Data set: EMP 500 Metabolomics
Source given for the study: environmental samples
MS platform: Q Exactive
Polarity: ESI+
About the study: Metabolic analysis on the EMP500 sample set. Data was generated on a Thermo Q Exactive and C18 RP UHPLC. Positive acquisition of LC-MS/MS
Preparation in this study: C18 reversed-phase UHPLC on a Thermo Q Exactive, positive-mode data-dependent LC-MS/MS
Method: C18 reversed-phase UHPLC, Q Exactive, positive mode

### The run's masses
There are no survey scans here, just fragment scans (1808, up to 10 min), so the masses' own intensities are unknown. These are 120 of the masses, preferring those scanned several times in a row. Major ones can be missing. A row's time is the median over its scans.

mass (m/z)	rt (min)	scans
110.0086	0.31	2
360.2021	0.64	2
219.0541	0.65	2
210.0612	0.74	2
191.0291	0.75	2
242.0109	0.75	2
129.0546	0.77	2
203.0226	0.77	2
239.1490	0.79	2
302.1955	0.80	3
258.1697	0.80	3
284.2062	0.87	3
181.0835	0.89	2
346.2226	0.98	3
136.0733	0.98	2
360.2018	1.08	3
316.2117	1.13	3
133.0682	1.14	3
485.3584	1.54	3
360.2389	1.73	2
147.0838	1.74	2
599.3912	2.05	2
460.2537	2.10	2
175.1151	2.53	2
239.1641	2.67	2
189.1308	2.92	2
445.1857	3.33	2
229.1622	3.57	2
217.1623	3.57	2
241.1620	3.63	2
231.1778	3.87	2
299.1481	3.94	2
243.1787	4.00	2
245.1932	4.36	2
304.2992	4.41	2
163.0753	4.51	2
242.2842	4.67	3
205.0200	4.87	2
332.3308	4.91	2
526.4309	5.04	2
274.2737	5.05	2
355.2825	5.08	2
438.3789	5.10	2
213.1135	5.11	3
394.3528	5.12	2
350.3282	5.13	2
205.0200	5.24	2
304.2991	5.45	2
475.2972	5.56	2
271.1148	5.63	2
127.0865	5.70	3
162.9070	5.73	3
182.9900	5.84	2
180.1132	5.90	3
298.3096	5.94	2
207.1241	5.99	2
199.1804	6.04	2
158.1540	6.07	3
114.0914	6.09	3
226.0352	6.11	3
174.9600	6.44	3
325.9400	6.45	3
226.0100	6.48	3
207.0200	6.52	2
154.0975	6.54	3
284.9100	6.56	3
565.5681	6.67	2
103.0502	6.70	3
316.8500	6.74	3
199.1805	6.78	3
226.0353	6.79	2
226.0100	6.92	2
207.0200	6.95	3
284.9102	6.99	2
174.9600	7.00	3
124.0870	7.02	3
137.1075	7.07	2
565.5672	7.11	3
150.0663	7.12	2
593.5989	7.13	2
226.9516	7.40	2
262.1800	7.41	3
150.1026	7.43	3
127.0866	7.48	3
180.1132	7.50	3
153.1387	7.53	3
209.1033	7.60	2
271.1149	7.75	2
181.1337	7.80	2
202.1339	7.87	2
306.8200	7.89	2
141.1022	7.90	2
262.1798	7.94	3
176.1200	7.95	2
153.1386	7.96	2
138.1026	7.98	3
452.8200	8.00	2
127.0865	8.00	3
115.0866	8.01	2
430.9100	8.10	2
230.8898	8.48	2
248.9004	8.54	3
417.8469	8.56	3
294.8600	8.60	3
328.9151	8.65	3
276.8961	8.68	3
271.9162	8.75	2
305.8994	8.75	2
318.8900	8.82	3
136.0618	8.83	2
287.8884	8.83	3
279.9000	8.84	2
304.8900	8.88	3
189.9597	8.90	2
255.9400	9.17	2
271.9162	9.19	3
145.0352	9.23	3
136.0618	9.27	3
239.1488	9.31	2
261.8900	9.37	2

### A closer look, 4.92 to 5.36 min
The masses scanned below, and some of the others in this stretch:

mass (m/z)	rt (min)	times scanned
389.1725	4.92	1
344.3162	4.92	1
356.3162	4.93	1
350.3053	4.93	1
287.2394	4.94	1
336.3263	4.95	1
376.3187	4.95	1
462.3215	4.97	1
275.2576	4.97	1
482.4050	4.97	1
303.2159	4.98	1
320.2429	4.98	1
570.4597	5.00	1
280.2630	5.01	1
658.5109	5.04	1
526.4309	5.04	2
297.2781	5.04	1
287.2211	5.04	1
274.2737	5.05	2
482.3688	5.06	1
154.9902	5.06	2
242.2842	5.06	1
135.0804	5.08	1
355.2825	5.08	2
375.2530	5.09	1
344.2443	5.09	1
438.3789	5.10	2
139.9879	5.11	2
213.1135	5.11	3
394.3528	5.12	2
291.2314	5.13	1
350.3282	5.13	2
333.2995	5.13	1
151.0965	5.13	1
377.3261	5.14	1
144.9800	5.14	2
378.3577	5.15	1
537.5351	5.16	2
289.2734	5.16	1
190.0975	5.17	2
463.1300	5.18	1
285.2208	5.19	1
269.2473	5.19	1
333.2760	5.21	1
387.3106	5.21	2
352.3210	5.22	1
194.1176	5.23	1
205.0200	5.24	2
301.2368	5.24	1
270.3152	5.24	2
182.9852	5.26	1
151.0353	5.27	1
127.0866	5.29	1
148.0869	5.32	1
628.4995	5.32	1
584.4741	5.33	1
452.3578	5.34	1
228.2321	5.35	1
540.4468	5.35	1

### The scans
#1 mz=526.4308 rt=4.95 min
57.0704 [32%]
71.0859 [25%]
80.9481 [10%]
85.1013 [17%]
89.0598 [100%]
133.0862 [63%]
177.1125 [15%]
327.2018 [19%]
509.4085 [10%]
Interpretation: Likely CCCCCCCCCCCCCOCCOCCOCCOCCOCCOCCOCCO or a close isomer (C27H56O8, [M+NH4]+). Estimated probability 0.70. Likely class: Organooxygen compounds.
Peak assignments: 57.0704 = C4H9+; 71.0859 = C5H11+; 85.1013 = C6H13+; 327.2018 = C14H31O8+

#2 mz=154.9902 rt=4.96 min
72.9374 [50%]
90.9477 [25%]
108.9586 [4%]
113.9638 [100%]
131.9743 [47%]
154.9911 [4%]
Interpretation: Likely inorganic or metal-containing ion. Estimated probability 0.80.

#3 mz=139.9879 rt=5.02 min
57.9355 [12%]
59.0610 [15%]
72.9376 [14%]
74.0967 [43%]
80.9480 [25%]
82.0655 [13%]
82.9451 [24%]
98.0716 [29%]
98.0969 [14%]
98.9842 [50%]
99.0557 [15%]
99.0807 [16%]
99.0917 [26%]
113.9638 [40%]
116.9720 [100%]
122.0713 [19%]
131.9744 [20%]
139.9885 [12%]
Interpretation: Likely inorganic or metal-containing ion. This scan alone may not settle the call. Estimated probability 0.78.

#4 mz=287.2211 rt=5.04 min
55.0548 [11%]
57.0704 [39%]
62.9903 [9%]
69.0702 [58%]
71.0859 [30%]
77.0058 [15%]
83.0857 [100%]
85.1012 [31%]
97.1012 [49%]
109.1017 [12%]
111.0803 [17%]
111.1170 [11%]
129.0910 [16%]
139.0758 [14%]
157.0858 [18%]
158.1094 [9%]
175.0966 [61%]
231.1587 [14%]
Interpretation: Likely formula C16H30O4 ([M+H]+, ion C16H31O4+). Estimated probability 0.92.
Peak assignments: 55.0548 = C4H7+; 57.0704 = C4H9+; 69.0702 = C5H9+; 71.0859 = C5H11+; 83.0857 = C6H11+; 85.1012 = C6H13+; 97.1012 = C7H13+; 109.1017 = C8H13+; 111.0803 = C7H11O+; 111.1170 = C8H15+; 129.0910 = C7H13O2+; 139.0758 = C8H11O2+; 157.0858 = C8H13O3+; 175.0966 = C8H15O4+; 231.1587 = C12H23O4+ (loss of C4H8)

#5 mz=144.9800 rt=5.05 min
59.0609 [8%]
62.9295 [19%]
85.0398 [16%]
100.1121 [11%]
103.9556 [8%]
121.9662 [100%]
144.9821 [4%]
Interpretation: Likely inorganic or metal-containing ion. This scan alone may not settle the call. Estimated probability 0.78.

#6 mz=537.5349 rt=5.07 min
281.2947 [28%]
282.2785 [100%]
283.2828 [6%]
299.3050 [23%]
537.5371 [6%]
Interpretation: Tentatively N-[2-(hexadecanoylamino)ethyl]hexadecanamide, CCCCCCCCCCCCCCCC(=O)NCCNC(=O)CCCCCCCCCCCCCCC or a related isomer (C34H68N2O2, [M+H]+). Estimated probability 0.68. Likely class: Fatty Acyls.
Peak assignments: 281.2947 = C18H37N2+; 282.2785 = C18H36NO+; 299.3050 = C18H39N2O+; 537.5371 = precursor

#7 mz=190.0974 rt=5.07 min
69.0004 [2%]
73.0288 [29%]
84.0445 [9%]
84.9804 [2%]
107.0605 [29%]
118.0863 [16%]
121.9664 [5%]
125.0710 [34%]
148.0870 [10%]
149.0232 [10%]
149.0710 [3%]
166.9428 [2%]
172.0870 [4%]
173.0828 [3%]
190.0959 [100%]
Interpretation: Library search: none. No formula scored well. Neutral losses: H2O to 172.0870, C2H2O to 148.0870. Low-mass fragments fit 172.0870 C10H10N3+, 148.0870 C8H10N3+, 107.0605 C6H7N2+, 84.0445 C4H6NO+. Possible markers: 84.0445 (glutamate or glutamine fragment).

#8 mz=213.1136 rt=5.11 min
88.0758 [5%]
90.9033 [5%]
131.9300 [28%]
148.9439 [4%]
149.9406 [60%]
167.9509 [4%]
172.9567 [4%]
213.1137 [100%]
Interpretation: Likely inorganic or metal-containing ion. Estimated probability 0.80.

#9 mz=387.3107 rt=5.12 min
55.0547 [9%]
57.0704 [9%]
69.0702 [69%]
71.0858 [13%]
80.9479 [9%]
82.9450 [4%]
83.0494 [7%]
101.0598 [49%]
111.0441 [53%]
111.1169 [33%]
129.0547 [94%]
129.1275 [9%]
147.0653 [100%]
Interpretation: Likely formula C22H42O5 ([M+H]+, ion C22H43O5+). Estimated probability 0.98. Likely class: Fatty Acyls.
Peak assignments: 55.0547 = C4H7+; 57.0704 = C4H9+; 69.0702 = C5H9+; 71.0858 = C5H11+; 83.0494 = C5H7O+; 101.0598 = C5H9O2+; 111.0441 = C6H7O2+; 111.1169 = C8H15+; 129.0547 = C6H9O3+; 129.1275 = C8H17O+; 147.0653 = C6H11O4+

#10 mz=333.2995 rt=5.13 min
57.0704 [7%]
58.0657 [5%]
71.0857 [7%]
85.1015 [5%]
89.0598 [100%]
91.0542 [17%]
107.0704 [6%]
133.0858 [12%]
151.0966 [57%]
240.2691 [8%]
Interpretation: Tentatively 2-[2-(2-tridecoxyethoxy)ethoxy]ethanol, CCCCCCCCCCCCCOCCOCCOCCO or a related isomer (C19H40O4, [M+H]+). Estimated probability 0.61. Likely class: Organooxygen compounds.
Peak assignments: 57.0704 = C4H9+; 71.0857 = C5H11+; 85.1015 = C6H13+; 91.0542 = C7H7+; 107.0704 = C4H11O3+; 151.0966 = C6H15O4+

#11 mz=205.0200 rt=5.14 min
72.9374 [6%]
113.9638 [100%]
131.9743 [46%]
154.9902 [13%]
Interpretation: Likely inorganic or metal-containing ion. Estimated probability 0.80.

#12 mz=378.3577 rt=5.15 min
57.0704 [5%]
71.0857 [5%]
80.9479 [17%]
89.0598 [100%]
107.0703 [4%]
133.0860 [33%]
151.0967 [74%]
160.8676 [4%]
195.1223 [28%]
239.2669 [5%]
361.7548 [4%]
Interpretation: Ion formula probably C21H48NO4+. Estimated probability 0.62.
Peak assignments: 57.0704 = C4H9+; 71.0857 = C5H11+; 107.0703 = C4H11O3+; 151.0967 = C6H15O4+
Possible structures for C21H44O4 [M+NH4]+ (probability): 0.47 2-[2-(2-pentadecoxyethoxy)ethoxy]ethanol, CCCCCCCCCCCCCCCOCCOCCOCCO; 0.53 other

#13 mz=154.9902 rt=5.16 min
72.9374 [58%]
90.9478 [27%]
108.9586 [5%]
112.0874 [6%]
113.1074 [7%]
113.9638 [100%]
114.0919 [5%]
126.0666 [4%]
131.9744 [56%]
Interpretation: Likely inorganic or metal-containing ion. Estimated probability 0.80.

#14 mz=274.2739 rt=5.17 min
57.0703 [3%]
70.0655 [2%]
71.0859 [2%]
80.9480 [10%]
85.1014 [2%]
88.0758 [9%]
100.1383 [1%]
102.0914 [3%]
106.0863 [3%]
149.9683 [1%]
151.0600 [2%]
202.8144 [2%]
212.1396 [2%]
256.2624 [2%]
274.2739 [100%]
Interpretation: The ion is C16H36NO2+. Estimated probability 1.00. Likely class: Fatty Acyls.
Peak assignments: 57.0703 = C4H9+; 71.0859 = C5H11+; 85.1014 = C6H13+; 256.2624 = C16H34NO+ (loss of H2O); 274.2739 = precursor

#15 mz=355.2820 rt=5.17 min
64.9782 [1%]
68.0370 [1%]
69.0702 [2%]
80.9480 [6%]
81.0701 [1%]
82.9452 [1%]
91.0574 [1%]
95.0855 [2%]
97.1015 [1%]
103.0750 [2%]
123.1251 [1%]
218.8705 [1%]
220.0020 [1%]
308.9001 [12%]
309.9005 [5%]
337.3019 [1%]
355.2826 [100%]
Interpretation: Comes out with scan 10, and the two masses fit one molecule, C19H40O4, as [M+H]+ there and [M+Na]+ here. From this scan alone: Ion formula probably C21H39O4+. This scan alone may not settle the call.

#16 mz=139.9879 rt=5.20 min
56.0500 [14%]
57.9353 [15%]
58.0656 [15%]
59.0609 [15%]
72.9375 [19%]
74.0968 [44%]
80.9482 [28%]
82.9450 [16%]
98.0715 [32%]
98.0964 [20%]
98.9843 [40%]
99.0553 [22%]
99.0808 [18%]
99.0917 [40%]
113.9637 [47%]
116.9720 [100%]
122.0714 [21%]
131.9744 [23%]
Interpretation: Likely inorganic or metal-containing ion. This scan alone may not settle the call. Estimated probability 0.78.

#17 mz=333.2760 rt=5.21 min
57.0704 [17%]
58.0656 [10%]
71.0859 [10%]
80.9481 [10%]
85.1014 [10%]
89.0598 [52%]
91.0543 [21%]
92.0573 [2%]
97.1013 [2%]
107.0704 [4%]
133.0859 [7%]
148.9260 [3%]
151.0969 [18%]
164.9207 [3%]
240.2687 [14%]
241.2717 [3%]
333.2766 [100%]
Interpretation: Likely formula C20H38O2 ([M+Na]+, ion C20H38NaO2+). This ion alone may not settle the call. Estimated probability 0.80.
Peak assignments: 57.0704 = C4H9+; 71.0859 = C5H11+; 85.1014 = C6H13+; 91.0543 = C7H7+; 97.1013 = C7H13+; 333.2766 = precursor

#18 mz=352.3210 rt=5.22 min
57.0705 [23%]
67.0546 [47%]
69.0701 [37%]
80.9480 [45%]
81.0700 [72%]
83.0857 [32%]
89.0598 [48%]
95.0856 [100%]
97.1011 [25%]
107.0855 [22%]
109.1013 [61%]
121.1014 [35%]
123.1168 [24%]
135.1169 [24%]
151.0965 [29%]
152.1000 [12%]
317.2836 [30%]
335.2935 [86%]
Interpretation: Likely formula C22H38O2 ([M+NH4]+, ion C22H42NO2+). Estimated probability 0.88. Likely class: Fatty Acyls.
Peak assignments: 57.0705 = C4H9+; 67.0546 = C5H7+; 69.0701 = C5H9+; 81.0700 = C6H9+; 83.0857 = C6H11+; 95.0856 = C7H11+; 97.1011 = C7H13+; 107.0855 = C8H11+; 109.1013 = C8H13+; 121.1014 = C9H13+; 123.1168 = C9H15+; 135.1169 = C10H15+; 317.2836 = C22H37O+ (loss of H2O + NH3); 335.2935 = C22H39O2+ (loss of NH3)

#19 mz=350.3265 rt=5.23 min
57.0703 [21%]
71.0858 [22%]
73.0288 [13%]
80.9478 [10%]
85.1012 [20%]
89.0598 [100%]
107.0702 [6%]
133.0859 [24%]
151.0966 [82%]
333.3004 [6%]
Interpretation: Tentatively 2-[2-(2-tridecoxyethoxy)ethoxy]ethanol, CCCCCCCCCCCCCOCCOCCOCCO or a related isomer (C19H40O4, [M+NH4]+). Estimated probability 0.58. Likely class: Organooxygen compounds.
Peak assignments: 57.0703 = C4H9+; 71.0858 = C5H11+; 73.0288 = C3H5O2+; 85.1012 = C6H13+; 107.0702 = C4H11O3+; 151.0966 = C6H15O4+; 333.3004 = C19H41O4+ (loss of NH3)

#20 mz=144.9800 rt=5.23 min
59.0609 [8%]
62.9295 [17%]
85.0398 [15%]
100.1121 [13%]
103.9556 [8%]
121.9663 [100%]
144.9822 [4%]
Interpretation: Likely inorganic or metal-containing ion. This scan alone may not settle the call. Estimated probability 0.78.

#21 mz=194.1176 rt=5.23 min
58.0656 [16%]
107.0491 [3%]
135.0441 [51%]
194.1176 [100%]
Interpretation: Likely formula C11H16NO2 ([M]+, ion C11H16NO2+). Estimated probability 0.88.
Peak assignments: 58.0656 = C3H8N+; 107.0491 = C7H7O+ (loss of C4H9NO); 135.0441 = C8H7O2+ (loss of C3H9N); 194.1176 = precursor
Possible structures for C11H16NO2 [M]+ (probability): 0.57 (4-carboxyphenyl)methyl-trimethylazanium, C[N+](C)(C)Cc1ccc(C(=O)O)cc1; 0.06 (3-carboxyphenyl)methyl-trimethylazanium, C[N+](C)(C)Cc1cccc(C(=O)O)c1; 0.37 other

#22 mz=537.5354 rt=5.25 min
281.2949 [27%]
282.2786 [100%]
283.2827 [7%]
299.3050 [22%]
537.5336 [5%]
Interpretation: Tentatively N-[2-(hexadecanoylamino)ethyl]hexadecanamide, CCCCCCCCCCCCCCCC(=O)NCCNC(=O)CCCCCCCCCCCCCCC or a related isomer (C34H68N2O2, [M+H]+). Estimated probability 0.68. Likely class: Fatty Acyls.
Peak assignments: 281.2949 = C18H37N2+; 282.2786 = C18H36NO+; 299.3050 = C18H39N2O+; 537.5336 = precursor

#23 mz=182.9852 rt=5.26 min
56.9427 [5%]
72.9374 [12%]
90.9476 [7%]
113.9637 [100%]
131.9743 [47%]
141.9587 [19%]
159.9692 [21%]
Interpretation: Likely inorganic or metal-containing ion. Estimated probability 0.80.

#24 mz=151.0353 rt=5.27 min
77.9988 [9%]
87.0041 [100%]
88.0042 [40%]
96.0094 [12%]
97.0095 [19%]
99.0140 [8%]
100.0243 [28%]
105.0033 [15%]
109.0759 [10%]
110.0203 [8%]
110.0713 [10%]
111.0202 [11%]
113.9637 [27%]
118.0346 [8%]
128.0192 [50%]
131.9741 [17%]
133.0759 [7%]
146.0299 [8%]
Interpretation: Likely magnesium adduct ion: MgC5H7N2O2+. Estimated probability 0.64.

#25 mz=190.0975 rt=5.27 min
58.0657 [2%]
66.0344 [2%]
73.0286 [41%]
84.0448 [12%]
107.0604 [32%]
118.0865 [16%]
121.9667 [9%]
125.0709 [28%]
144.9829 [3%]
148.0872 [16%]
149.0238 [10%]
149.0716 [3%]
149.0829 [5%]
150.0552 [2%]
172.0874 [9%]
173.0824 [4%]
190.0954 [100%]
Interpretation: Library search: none. No formula scored well. Neutral losses: H2O to 172.0874, C2H2O to 148.0872. Low-mass fragments fit 107.0604 C6H7N2+, 84.0448 C4H6NO+, 66.0344 C4H4N+. Possible markers: 84.0448 (glutamate or glutamine fragment).

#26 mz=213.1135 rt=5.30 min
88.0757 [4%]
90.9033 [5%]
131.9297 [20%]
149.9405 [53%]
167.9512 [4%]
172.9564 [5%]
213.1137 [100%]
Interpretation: Likely inorganic or metal-containing ion. Estimated probability 0.80.

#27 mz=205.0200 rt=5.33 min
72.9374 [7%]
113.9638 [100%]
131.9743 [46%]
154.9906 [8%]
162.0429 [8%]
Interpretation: Likely inorganic or metal-containing ion. Estimated probability 0.80.

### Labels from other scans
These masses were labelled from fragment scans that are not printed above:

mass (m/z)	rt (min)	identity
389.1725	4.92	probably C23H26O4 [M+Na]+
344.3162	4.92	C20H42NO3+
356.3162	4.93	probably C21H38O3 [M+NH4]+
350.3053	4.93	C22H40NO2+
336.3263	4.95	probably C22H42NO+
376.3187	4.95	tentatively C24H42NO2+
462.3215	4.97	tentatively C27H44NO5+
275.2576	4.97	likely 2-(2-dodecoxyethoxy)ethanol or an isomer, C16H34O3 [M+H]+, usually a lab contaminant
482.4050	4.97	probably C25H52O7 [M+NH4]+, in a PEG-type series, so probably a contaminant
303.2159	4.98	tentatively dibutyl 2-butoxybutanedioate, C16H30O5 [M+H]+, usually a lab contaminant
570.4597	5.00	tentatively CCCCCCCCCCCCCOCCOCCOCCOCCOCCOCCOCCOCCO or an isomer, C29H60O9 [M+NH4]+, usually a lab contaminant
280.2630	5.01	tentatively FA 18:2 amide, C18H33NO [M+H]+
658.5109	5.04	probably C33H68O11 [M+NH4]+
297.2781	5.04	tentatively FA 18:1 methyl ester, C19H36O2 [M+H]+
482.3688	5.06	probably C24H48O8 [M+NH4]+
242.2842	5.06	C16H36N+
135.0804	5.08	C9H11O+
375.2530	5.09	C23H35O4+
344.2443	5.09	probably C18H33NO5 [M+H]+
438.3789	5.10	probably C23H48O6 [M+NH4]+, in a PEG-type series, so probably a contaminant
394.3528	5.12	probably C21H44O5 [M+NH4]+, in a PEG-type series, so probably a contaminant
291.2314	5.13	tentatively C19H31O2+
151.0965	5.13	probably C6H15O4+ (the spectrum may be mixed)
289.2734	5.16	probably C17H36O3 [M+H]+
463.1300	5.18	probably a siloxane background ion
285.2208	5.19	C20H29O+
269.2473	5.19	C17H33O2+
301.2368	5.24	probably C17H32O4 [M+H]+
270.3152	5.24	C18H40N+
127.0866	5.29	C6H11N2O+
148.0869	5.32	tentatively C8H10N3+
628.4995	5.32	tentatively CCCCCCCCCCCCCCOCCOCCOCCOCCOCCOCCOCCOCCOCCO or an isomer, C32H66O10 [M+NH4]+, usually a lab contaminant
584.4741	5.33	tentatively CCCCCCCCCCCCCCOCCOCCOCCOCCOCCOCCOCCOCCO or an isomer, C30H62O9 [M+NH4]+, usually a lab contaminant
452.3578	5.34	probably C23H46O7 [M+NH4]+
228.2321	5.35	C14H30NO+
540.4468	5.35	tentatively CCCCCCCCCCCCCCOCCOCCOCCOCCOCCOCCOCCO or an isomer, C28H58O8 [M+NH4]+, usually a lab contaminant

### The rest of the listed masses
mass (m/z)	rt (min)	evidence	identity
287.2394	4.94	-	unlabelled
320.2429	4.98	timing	probably [M+NH4]+ of the molecule that gives 303.2159 (tentatively dibutyl 2-butoxybutanedioate), usually a lab contaminant
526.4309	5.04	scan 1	likely CCCCCCCCCCCCCOCCOCCOCCOCCOCCOCCOCCO or an isomer, C27H56O8 [M+NH4]+, usually a lab contaminant
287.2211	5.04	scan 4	probably C16H30O4 [M+H]+
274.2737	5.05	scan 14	C16H36NO2+
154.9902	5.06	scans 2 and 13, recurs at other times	probably an inorganic or metal-containing ion (perhaps background, or a peak's tail)
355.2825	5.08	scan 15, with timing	tentatively C21H39O4+, though it may just be [M+Na]+ of the molecule that gives 333.2995 (tentatively 2-[2-(2-tridecoxyethoxy)ethoxy]ethanol or an isomer), usually a lab contaminant
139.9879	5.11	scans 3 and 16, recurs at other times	probably an inorganic or metal-containing ion (perhaps background, or a peak's tail)
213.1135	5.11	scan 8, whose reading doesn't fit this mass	unlabelled
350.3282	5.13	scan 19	tentatively 2-[2-(2-tridecoxyethoxy)ethoxy]ethanol or an isomer, C19H40O4 [M+NH4]+, usually a lab contaminant
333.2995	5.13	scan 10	tentatively 2-[2-(2-tridecoxyethoxy)ethoxy]ethanol or an isomer, C19H40O4 [M+H]+, usually a lab contaminant
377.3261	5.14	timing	probably [M+H]+ of the molecule that gives 394.3528 (C21H44O5), in a PEG-type series, so probably a contaminant
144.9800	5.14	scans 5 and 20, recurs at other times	probably an inorganic or metal-containing ion (perhaps background, or a peak's tail)
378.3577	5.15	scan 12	tentatively C21H48NO4+
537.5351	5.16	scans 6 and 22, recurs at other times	tentatively N-[2-(hexadecanoylamino)ethyl]hexadecanamide or an isomer, C34H68N2O2 [M+H]+, usually a lab contaminant (perhaps background, or a peak's tail)
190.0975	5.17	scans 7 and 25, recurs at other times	unlabelled (perhaps background, or a peak's tail)
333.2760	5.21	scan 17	probably C20H38O2 [M+Na]+
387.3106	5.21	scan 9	probably C22H42O5 [M+H]+
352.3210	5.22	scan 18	probably C22H38O2 [M+NH4]+
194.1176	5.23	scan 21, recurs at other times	probably C11H16NO2 [M]+ (perhaps background, or a peak's tail)
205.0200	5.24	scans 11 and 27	probably an inorganic or metal-containing ion
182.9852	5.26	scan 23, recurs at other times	probably an inorganic or metal-containing ion (perhaps background, or a peak's tail)
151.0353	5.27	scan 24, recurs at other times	probably a magnesium adduct ion (perhaps background, or a peak's tail)

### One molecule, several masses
- At 4.98 min, 2 masses probably come from one molecule, tentatively dibutyl 2-butoxybutanedioate (C16H30O5), usually a lab contaminant: 303.2159 [M+H]+ and 320.2429 [M+NH4]+.
- At 5.12 min, 2 masses probably come from one molecule, C21H44O5, in a PEG-type series, so probably a contaminant: 394.3528 [M+NH4]+ and 377.3261 [M+H]+.